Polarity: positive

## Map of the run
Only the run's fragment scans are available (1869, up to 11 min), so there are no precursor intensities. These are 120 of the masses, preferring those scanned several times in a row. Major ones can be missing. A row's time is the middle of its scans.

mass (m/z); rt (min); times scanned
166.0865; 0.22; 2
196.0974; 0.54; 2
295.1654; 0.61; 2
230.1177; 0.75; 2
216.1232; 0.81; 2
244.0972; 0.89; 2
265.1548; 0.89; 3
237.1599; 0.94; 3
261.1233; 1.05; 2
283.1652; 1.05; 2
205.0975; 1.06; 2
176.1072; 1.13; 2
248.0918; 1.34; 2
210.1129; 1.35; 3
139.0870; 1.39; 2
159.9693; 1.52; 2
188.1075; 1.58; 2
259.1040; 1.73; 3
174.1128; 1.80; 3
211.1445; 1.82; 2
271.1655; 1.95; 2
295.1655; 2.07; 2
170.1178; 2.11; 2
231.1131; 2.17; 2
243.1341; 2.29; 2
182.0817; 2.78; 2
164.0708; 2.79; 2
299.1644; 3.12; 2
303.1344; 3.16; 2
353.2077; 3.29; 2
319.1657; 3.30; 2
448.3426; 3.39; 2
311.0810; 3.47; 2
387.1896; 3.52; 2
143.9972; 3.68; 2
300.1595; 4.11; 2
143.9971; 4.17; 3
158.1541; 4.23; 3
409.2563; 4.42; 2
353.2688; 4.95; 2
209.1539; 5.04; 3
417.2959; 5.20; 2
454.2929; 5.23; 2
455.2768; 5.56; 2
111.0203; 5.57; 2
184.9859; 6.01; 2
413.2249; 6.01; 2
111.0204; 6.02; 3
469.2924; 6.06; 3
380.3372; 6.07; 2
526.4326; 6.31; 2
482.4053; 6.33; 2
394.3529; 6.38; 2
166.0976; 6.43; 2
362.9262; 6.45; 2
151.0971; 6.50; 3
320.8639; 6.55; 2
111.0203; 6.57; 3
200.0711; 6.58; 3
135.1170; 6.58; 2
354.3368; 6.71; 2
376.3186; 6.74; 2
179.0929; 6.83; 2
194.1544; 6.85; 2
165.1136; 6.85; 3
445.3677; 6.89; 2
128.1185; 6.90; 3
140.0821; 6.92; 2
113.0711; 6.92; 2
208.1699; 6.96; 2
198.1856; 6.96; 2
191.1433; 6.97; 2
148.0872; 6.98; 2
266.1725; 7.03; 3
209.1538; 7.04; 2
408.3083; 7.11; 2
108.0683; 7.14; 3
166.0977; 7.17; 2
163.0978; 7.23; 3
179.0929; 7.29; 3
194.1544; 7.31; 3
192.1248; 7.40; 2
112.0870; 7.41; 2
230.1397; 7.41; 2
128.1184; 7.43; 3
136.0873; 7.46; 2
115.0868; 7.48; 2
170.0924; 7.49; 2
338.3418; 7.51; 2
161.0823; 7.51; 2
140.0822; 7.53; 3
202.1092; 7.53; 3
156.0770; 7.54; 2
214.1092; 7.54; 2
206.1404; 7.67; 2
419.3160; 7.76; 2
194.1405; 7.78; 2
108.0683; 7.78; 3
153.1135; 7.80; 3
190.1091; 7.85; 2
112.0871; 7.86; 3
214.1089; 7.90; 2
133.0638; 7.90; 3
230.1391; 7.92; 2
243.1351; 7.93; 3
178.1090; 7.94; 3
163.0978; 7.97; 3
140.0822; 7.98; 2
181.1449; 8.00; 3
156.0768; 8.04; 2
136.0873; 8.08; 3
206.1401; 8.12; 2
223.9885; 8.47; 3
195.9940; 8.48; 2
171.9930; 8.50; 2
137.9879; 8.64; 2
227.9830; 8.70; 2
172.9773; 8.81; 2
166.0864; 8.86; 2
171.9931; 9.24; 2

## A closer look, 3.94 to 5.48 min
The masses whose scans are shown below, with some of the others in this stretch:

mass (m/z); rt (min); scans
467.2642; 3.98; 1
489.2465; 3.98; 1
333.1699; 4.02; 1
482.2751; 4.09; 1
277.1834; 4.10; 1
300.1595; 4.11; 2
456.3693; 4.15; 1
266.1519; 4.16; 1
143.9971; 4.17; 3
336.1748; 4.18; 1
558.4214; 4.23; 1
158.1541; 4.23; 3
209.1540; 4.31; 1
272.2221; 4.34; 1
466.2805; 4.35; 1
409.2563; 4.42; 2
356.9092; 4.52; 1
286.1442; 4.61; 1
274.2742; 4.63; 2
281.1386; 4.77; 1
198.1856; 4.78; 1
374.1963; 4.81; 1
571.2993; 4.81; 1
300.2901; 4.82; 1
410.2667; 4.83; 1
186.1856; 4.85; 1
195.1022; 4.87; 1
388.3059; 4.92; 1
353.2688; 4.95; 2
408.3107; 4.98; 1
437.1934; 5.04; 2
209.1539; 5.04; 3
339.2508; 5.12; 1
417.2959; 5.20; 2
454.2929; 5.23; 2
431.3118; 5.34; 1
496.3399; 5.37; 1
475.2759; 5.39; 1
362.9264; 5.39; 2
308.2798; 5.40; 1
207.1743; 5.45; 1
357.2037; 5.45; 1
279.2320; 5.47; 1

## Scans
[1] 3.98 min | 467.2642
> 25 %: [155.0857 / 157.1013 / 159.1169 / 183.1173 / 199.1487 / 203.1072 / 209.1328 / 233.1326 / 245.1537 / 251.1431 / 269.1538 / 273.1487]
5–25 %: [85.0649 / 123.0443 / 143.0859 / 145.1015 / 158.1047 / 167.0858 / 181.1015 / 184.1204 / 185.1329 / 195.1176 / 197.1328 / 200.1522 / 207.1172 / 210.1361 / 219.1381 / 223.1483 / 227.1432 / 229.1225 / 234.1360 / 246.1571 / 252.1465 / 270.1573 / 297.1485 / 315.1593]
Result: C25H39O8+; most likely C25H38O8 as [M+H]+. No structure assigned. Confidence 0.96.
Peak assignments:
273.1487 = C17H21O3+
251.1431 = C18H19O+
245.1537 = C16H21O2+
233.1326 = C18H17+
229.1225 = C15H17O2+
227.1432 = C16H19O+
223.1483 = C17H19+
219.1381 = C14H19O2+
209.1328 = C16H17+
207.1172 = C16H15+
203.1072 = C13H15O2+
199.1487 = C15H19+
197.1328 = C15H17+
195.1176 = C15H15+
185.1329 = C14H17+
183.1173 = C14H15+
181.1015 = C14H13+
167.0858 = C13H11+
159.1169 = C12H15+
157.1013 = C12H13+
155.0857 = C12H11+
145.1015 = C11H13+
143.0859 = C11H11+
123.0443 = C7H7O2+
85.0649 = C5H9O+

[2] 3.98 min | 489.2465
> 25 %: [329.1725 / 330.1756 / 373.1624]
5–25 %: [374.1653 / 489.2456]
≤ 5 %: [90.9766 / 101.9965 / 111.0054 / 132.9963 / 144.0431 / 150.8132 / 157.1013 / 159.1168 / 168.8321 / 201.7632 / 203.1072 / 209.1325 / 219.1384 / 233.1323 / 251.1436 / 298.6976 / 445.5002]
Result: Comes out with scan 1, and the two masses fit one molecule, C25H38O8, as [M+H]+ there and [M+Na]+ here. The ion is then C25H38NaO8+.
Chance of each structure for C25H38O8 [M+Na]+:
CCC(C)(C)C(=O)OC1CC(C(=O)O)C=C2C=CC(C)C(CCC(O)CC(O)CC(=O)O)C21, p=24%
other, p=76%
Peak assignments:
489.2456 = precursor
373.1624 = C19H26NaO6+
329.1725 = C18H26NaO4+
159.1168 = C12H15+

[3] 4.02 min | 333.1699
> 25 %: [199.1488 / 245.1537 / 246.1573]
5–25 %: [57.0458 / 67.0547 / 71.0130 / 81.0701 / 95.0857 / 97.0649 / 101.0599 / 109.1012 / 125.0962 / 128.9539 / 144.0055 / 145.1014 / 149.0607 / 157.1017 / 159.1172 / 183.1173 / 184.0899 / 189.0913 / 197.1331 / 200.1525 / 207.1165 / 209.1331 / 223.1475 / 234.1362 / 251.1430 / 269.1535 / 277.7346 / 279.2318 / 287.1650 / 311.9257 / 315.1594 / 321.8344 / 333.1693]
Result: Ion formula C19H25O5+; adduct and structure open. Confidence 0.99.
Peak assignments:
333.1693 = precursor
315.1594 = C19H23O4+ loss of H2O
287.1650 = C18H23O3+ loss of CH2O2
269.1535 = C18H21O2+ loss of CH2O2 + H2O
251.1430 = C18H19O+
245.1537 = C16H21O2+ loss of C3H4O3
223.1475 = C17H19+
209.1331 = C16H17+
207.1165 = C16H15+
199.1488 = C15H19+
197.1331 = C15H17+
189.0913 = C12H13O2+
183.1173 = C14H15+
159.1172 = C12H15+
157.1017 = C12H13+
149.0607 = C9H9O2+
145.1014 = C11H13+
125.0962 = C8H13O+
109.1012 = C8H13+
101.0599 = C5H9O2+
97.0649 = C6H9O+
95.0857 = C7H11+
81.0701 = C6H9+
71.0130 = C3H3O2+
67.0547 = C5H7+

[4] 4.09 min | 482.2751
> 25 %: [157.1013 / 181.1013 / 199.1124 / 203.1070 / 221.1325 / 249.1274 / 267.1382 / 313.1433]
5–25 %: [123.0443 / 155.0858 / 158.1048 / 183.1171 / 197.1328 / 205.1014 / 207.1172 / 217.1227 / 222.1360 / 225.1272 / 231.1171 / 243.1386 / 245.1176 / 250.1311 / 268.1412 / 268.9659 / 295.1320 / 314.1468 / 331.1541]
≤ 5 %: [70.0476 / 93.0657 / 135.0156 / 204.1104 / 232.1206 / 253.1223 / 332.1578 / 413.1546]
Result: C25H40NO8+; most likely C25H36O8 as [M+NH4]+. No structure assigned. Confidence 0.98.
Peak assignments:
253.1223 = C17H17O2+
249.1274 = C18H17O+
245.1176 = C15H17O3+
243.1386 = C16H19O2+
231.1171 = C18H15+
225.1272 = C16H17O+
221.1325 = C17H17+
217.1227 = C14H17O2+
207.1172 = C16H15+
205.1014 = C16H13+
203.1070 = C13H15O2+
199.1124 = C14H15O+
197.1328 = C15H17+
183.1171 = C14H15+
181.1013 = C14H13+
157.1013 = C12H13+
155.0858 = C12H11+
123.0443 = C7H7O2+

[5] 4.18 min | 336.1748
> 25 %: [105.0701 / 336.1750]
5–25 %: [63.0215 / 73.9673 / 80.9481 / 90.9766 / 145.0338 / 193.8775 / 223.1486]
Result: Ranked ion formulas (unconfirmed): C25H22N+, score 0.51. Low-mass fragments fit 105.0701 C8H9+.

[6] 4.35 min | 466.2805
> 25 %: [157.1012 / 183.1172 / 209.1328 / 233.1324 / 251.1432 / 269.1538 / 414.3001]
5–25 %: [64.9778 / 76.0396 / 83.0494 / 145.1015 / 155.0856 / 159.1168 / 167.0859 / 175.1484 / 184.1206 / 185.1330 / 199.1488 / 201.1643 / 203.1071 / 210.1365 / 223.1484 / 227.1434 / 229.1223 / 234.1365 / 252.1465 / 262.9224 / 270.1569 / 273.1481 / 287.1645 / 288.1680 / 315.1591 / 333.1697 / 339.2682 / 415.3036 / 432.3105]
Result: C25H40NO7+; most likely C25H36O7 as [M+NH4]+. No structure assigned. Confidence 0.96.
Chance of each structure for C25H36O7 [M+NH4]+:
CCC(C)(C)C(=O)OC1CC(C(=O)O)C=C2C=CC(C)C(CCC3CC(O)CC(=O)O3)C21, p=26%
CCC(C)(C)C(=O)OC1(C(=O)O)CC=CC2=CCC(C)C(CCC3CC(O)CC(=O)O3)C21, p=4%
other, p=70%
Peak assignments:
339.2682 = C24H35O+
333.1697 = C19H25O5+
287.1645 = C18H23O3+
273.1481 = C17H21O3+
251.1432 = C18H19O+
233.1324 = C18H17+
229.1223 = C15H17O2+
227.1434 = C16H19O+
223.1484 = C17H19+
209.1328 = C16H17+
203.1071 = C13H15O2+
201.1643 = C15H21+
199.1488 = C15H19+
185.1330 = C14H17+
183.1172 = C14H15+
175.1484 = C13H19+
167.0859 = C13H11+
159.1168 = C12H15+
157.1012 = C12H13+
155.0856 = C12H11+
145.1015 = C11H13+
83.0494 = C5H7O+

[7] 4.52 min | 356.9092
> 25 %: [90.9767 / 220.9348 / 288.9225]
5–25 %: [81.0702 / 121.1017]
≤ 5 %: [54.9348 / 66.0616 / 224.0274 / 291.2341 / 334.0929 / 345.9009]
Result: Low-mass fragments fit 121.1017 C9H13+, 81.0702 C6H9+.

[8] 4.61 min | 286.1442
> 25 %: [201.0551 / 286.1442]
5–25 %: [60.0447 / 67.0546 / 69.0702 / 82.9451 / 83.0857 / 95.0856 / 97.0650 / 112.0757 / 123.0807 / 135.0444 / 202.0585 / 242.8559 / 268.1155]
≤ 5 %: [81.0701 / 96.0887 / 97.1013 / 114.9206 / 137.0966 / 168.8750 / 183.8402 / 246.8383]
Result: Ion formula C17H20NO3+; adduct and structure open. Confidence 1.00. Class: Benzodioxoles.
Peak assignments:
286.1442 = precursor
201.0551 = C12H9O3+ loss of C5H11N
137.0966 = C9H13O+
135.0444 = C8H7O2+
123.0807 = C8H11O+
112.0757 = C6H10NO+
97.1013 = C7H13+
97.0650 = C6H9O+
95.0856 = C7H11+
83.0857 = C6H11+
81.0701 = C6H9+
69.0702 = C5H9+
67.0546 = C5H7+
60.0447 = C2H6NO+

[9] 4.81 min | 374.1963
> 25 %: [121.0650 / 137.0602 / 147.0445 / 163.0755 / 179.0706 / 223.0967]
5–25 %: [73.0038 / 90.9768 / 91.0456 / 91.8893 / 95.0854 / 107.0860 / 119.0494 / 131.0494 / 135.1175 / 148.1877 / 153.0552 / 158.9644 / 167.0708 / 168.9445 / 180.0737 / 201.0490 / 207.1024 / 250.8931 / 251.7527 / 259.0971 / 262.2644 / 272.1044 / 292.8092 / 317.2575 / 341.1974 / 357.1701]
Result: C21H28NO5+; most likely C21H24O5 as [M+NH4]+. No structure assigned. Confidence 0.95.
Chance of each structure for C21H24O5 [M+NH4]+:
COc1cccc(CCC(=O)C=CCCc2cc(O)c(O)c(OC)c2)c1 (in silico), p=9%
Gingerenone A, COc1cc(CCC=CC(=O)CCc2ccc(O)c(OC)c2)ccc1O, p=5%
other, p=86%
Peak assignments:
357.1701 = C21H25O5+ loss of NH3
259.0971 = C15H15O4+
223.0967 = C12H15O4+
207.1024 = C12H15O3+
179.0706 = C10H11O3+
167.0708 = C9H11O3+
163.0755 = C10H11O2+
153.0552 = C8H9O3+
147.0445 = C9H7O2+
137.0602 = C8H9O2+
135.1175 = C10H15+
131.0494 = C9H7O+
121.0650 = C8H9O+
119.0494 = C8H7O+
107.0860 = C8H11+
95.0854 = C7H11+

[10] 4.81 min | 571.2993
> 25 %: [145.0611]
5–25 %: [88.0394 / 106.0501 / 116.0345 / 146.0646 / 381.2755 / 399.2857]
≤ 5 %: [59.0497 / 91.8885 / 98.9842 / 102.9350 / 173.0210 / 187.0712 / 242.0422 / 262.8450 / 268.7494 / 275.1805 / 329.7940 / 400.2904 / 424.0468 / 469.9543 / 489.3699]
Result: Best ion formula, uncertain: C24H48N2O11P+. Confidence 0.66.
Peak assignments:
399.2857 = C21H39N2O5+
381.2755 = C21H37N2O4+
173.0210 = C3H10O6P+
145.0611 = C5H9N2O3+
116.0345 = C4H6NO3+
106.0501 = C3H8NO3+
88.0394 = C3H6NO2+
59.0497 = C3H7O+

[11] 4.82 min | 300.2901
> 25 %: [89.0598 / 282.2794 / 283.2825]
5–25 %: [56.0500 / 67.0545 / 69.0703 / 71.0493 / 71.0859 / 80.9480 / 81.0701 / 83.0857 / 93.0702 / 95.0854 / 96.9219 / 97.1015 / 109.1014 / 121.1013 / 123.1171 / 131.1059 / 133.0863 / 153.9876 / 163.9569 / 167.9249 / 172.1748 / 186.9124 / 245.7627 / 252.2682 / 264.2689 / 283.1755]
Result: C18H38NO2+; most likely C18H37NO2 as [M+H]+. No structure assigned. Confidence 0.72.
Peak assignments:
282.2794 = C18H36NO+ loss of H2O
264.2689 = C18H34N+ loss of 2 H2O
252.2682 = C17H34N+ loss of CH4O2
123.1171 = C9H15+
121.1013 = C9H13+
109.1014 = C8H13+
97.1015 = C7H13+
95.0854 = C7H11+
93.0702 = C7H9+
83.0857 = C6H11+
81.0701 = C6H9+
71.0859 = C5H11+
71.0493 = C4H7O+
69.0703 = C5H9+
67.0545 = C5H7+
56.0500 = C3H6N+

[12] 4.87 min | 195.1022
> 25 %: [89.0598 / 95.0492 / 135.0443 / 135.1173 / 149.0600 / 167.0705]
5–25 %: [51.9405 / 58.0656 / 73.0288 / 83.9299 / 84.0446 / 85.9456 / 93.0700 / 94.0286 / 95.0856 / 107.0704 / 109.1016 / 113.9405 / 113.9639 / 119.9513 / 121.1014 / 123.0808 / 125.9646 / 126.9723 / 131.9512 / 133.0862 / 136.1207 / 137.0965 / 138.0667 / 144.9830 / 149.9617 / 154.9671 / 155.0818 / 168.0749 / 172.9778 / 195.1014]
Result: C11H15O3+; most likely C11H14O3 as [M+H]+. No structure assigned. Confidence 0.96.
Chance of each structure for C11H14O3 [M+H]+:
Ethyl 4-ethoxybenzoate, CCOC(=O)c1ccc(OCC)cc1, p=41%
other, p=59%
Peak assignments:
195.1014 = precursor
167.0705 = C9H11O3+ loss of C2H4
149.0600 = C9H9O2+ loss of C2H6O
137.0965 = C9H13O+ loss of C2H2O2
135.0443 = C8H7O2+ loss of C3H8O
123.0808 = C8H11O+ loss of C3H4O2
121.1014 = C9H13+ loss of C2H2O3
109.1016 = C8H13+ loss of C3H2O3
107.0704 = C4H11O3+ loss of C7H4
95.0856 = C7H11+
95.0492 = C6H7O+
93.0700 = C7H9+
73.0288 = C3H5O2+

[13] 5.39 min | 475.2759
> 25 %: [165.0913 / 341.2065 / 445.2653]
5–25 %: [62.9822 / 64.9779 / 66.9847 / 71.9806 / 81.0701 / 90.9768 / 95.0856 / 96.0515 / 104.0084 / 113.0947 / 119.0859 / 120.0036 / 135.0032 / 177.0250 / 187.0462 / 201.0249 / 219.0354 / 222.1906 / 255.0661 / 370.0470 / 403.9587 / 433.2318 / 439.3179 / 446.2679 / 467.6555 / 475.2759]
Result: Neutral losses: CH2O to 445.2653. Low-mass fragments fit 165.0913 C10H13O2+, 119.0859 C9H11+, 95.0856 C7H11+, 81.0701 C6H9+.

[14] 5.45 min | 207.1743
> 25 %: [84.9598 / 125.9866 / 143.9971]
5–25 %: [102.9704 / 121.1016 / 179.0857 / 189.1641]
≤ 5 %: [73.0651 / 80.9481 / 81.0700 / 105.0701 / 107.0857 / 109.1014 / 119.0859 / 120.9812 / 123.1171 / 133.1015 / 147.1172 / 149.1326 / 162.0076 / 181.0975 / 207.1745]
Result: Ion formula C14H23O+; adduct and structure open. Some main peaks are unassigned, so the spectrum may be mixed.

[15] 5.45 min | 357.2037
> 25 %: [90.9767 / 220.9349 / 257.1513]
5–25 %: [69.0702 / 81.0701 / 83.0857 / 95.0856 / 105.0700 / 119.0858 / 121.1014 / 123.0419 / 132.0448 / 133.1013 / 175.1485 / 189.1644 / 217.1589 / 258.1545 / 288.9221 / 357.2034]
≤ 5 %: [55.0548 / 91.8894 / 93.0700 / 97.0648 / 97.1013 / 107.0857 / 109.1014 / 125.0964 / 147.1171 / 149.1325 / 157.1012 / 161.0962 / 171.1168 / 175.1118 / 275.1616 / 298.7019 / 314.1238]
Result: C20H30NaO4+; most likely C20H30O4 as [M+Na]+. No structure assigned. Confidence 0.95.
Chance of each structure for C20H30O4 [M+Na]+:
Crispanone, CC=C(C)C(=O)OC1C=C(C)CCC2(O)C(C(C)C)CC(=O)C12C, p=12%
CC=C(C)C(=O)OC1C=C(C(=O)O)CCC=C(C)CCCC1(C)C, p=12%
Lapidine, CC=C(C)C(=O)OC1CC(C)=CC(=O)C2(C)CCC(O)(C(C)C)C12, p=5%
other, p=71%
Peak assignments:
357.2034 = precursor
257.1513 = C15H22NaO2+
217.1589 = C15H21O+
189.1644 = C14H21+
175.1485 = C13H19+
175.1118 = C12H15O+
147.1171 = C11H15+
133.1013 = C10H13+
125.0964 = C8H13O+
123.0419 = C5H8NaO2+
121.1014 = C9H13+
119.0858 = C9H11+
109.1014 = C8H13+
107.0857 = C8H11+
105.0700 = C8H9+
97.1013 = C7H13+
95.0856 = C7H11+
93.0700 = C7H9+
83.0857 = C6H11+
81.0701 = C6H9+
69.0702 = C5H9+
55.0548 = C4H7+

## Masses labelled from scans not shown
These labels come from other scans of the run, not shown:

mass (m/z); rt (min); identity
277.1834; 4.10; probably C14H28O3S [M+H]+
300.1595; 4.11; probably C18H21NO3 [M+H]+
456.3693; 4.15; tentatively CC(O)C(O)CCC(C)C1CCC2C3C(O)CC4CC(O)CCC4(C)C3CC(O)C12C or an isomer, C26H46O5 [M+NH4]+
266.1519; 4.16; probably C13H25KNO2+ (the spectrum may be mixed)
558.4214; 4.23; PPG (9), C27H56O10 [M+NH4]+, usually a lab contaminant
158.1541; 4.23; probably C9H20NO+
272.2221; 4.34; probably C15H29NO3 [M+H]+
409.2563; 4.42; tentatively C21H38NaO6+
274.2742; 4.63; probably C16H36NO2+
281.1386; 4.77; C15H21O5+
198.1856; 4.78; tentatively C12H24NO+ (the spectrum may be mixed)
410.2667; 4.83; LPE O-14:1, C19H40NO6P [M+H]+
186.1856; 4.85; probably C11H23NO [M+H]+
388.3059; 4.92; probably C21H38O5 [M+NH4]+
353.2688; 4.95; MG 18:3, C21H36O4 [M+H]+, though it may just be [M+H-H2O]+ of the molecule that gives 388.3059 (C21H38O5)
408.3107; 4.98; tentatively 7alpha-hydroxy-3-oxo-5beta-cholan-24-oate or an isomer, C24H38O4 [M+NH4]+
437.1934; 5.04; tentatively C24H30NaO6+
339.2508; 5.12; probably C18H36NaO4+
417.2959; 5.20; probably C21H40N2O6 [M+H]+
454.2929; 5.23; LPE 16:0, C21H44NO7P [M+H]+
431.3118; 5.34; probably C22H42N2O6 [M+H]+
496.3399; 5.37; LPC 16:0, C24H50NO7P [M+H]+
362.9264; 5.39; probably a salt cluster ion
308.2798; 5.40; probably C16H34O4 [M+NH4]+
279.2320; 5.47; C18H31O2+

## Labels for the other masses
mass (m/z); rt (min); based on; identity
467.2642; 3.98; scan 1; probably C25H38O8 [M+H]+
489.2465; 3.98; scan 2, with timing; probably [M+Na]+ of the molecule that gives 467.2642 (C25H38O8)
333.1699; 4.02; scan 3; C19H25O5+
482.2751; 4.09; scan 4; probably C25H36O8 [M+NH4]+
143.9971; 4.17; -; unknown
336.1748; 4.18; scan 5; unknown
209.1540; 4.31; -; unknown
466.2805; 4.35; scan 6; probably C25H36O7 [M+NH4]+
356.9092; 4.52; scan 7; unknown
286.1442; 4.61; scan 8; C17H20NO3+
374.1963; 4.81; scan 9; probably C21H24O5 [M+NH4]+
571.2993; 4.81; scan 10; tentatively C24H48N2O11P+
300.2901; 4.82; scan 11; probably C18H37NO2 [M+H]+
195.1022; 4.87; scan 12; probably C11H14O3 [M+H]+
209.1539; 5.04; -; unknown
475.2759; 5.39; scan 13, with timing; probably [M+2Na-H]+ of the molecule that gives 431.3118 (C22H42N2O6)
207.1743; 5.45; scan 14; probably C14H23O+ (the spectrum may be mixed)
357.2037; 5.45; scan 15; probably C20H30O4 [M+Na]+

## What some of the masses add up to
- At 3.98 min, 2 masses probably come from one molecule, C25H38O8: 467.2642 [M+H]+ and 489.2465 [M+Na]+.
- At 5.34 min, 2 masses probably come from one molecule, C22H42N2O6: 431.3118 [M+H]+ and 475.2759 [M+2Na-H]+.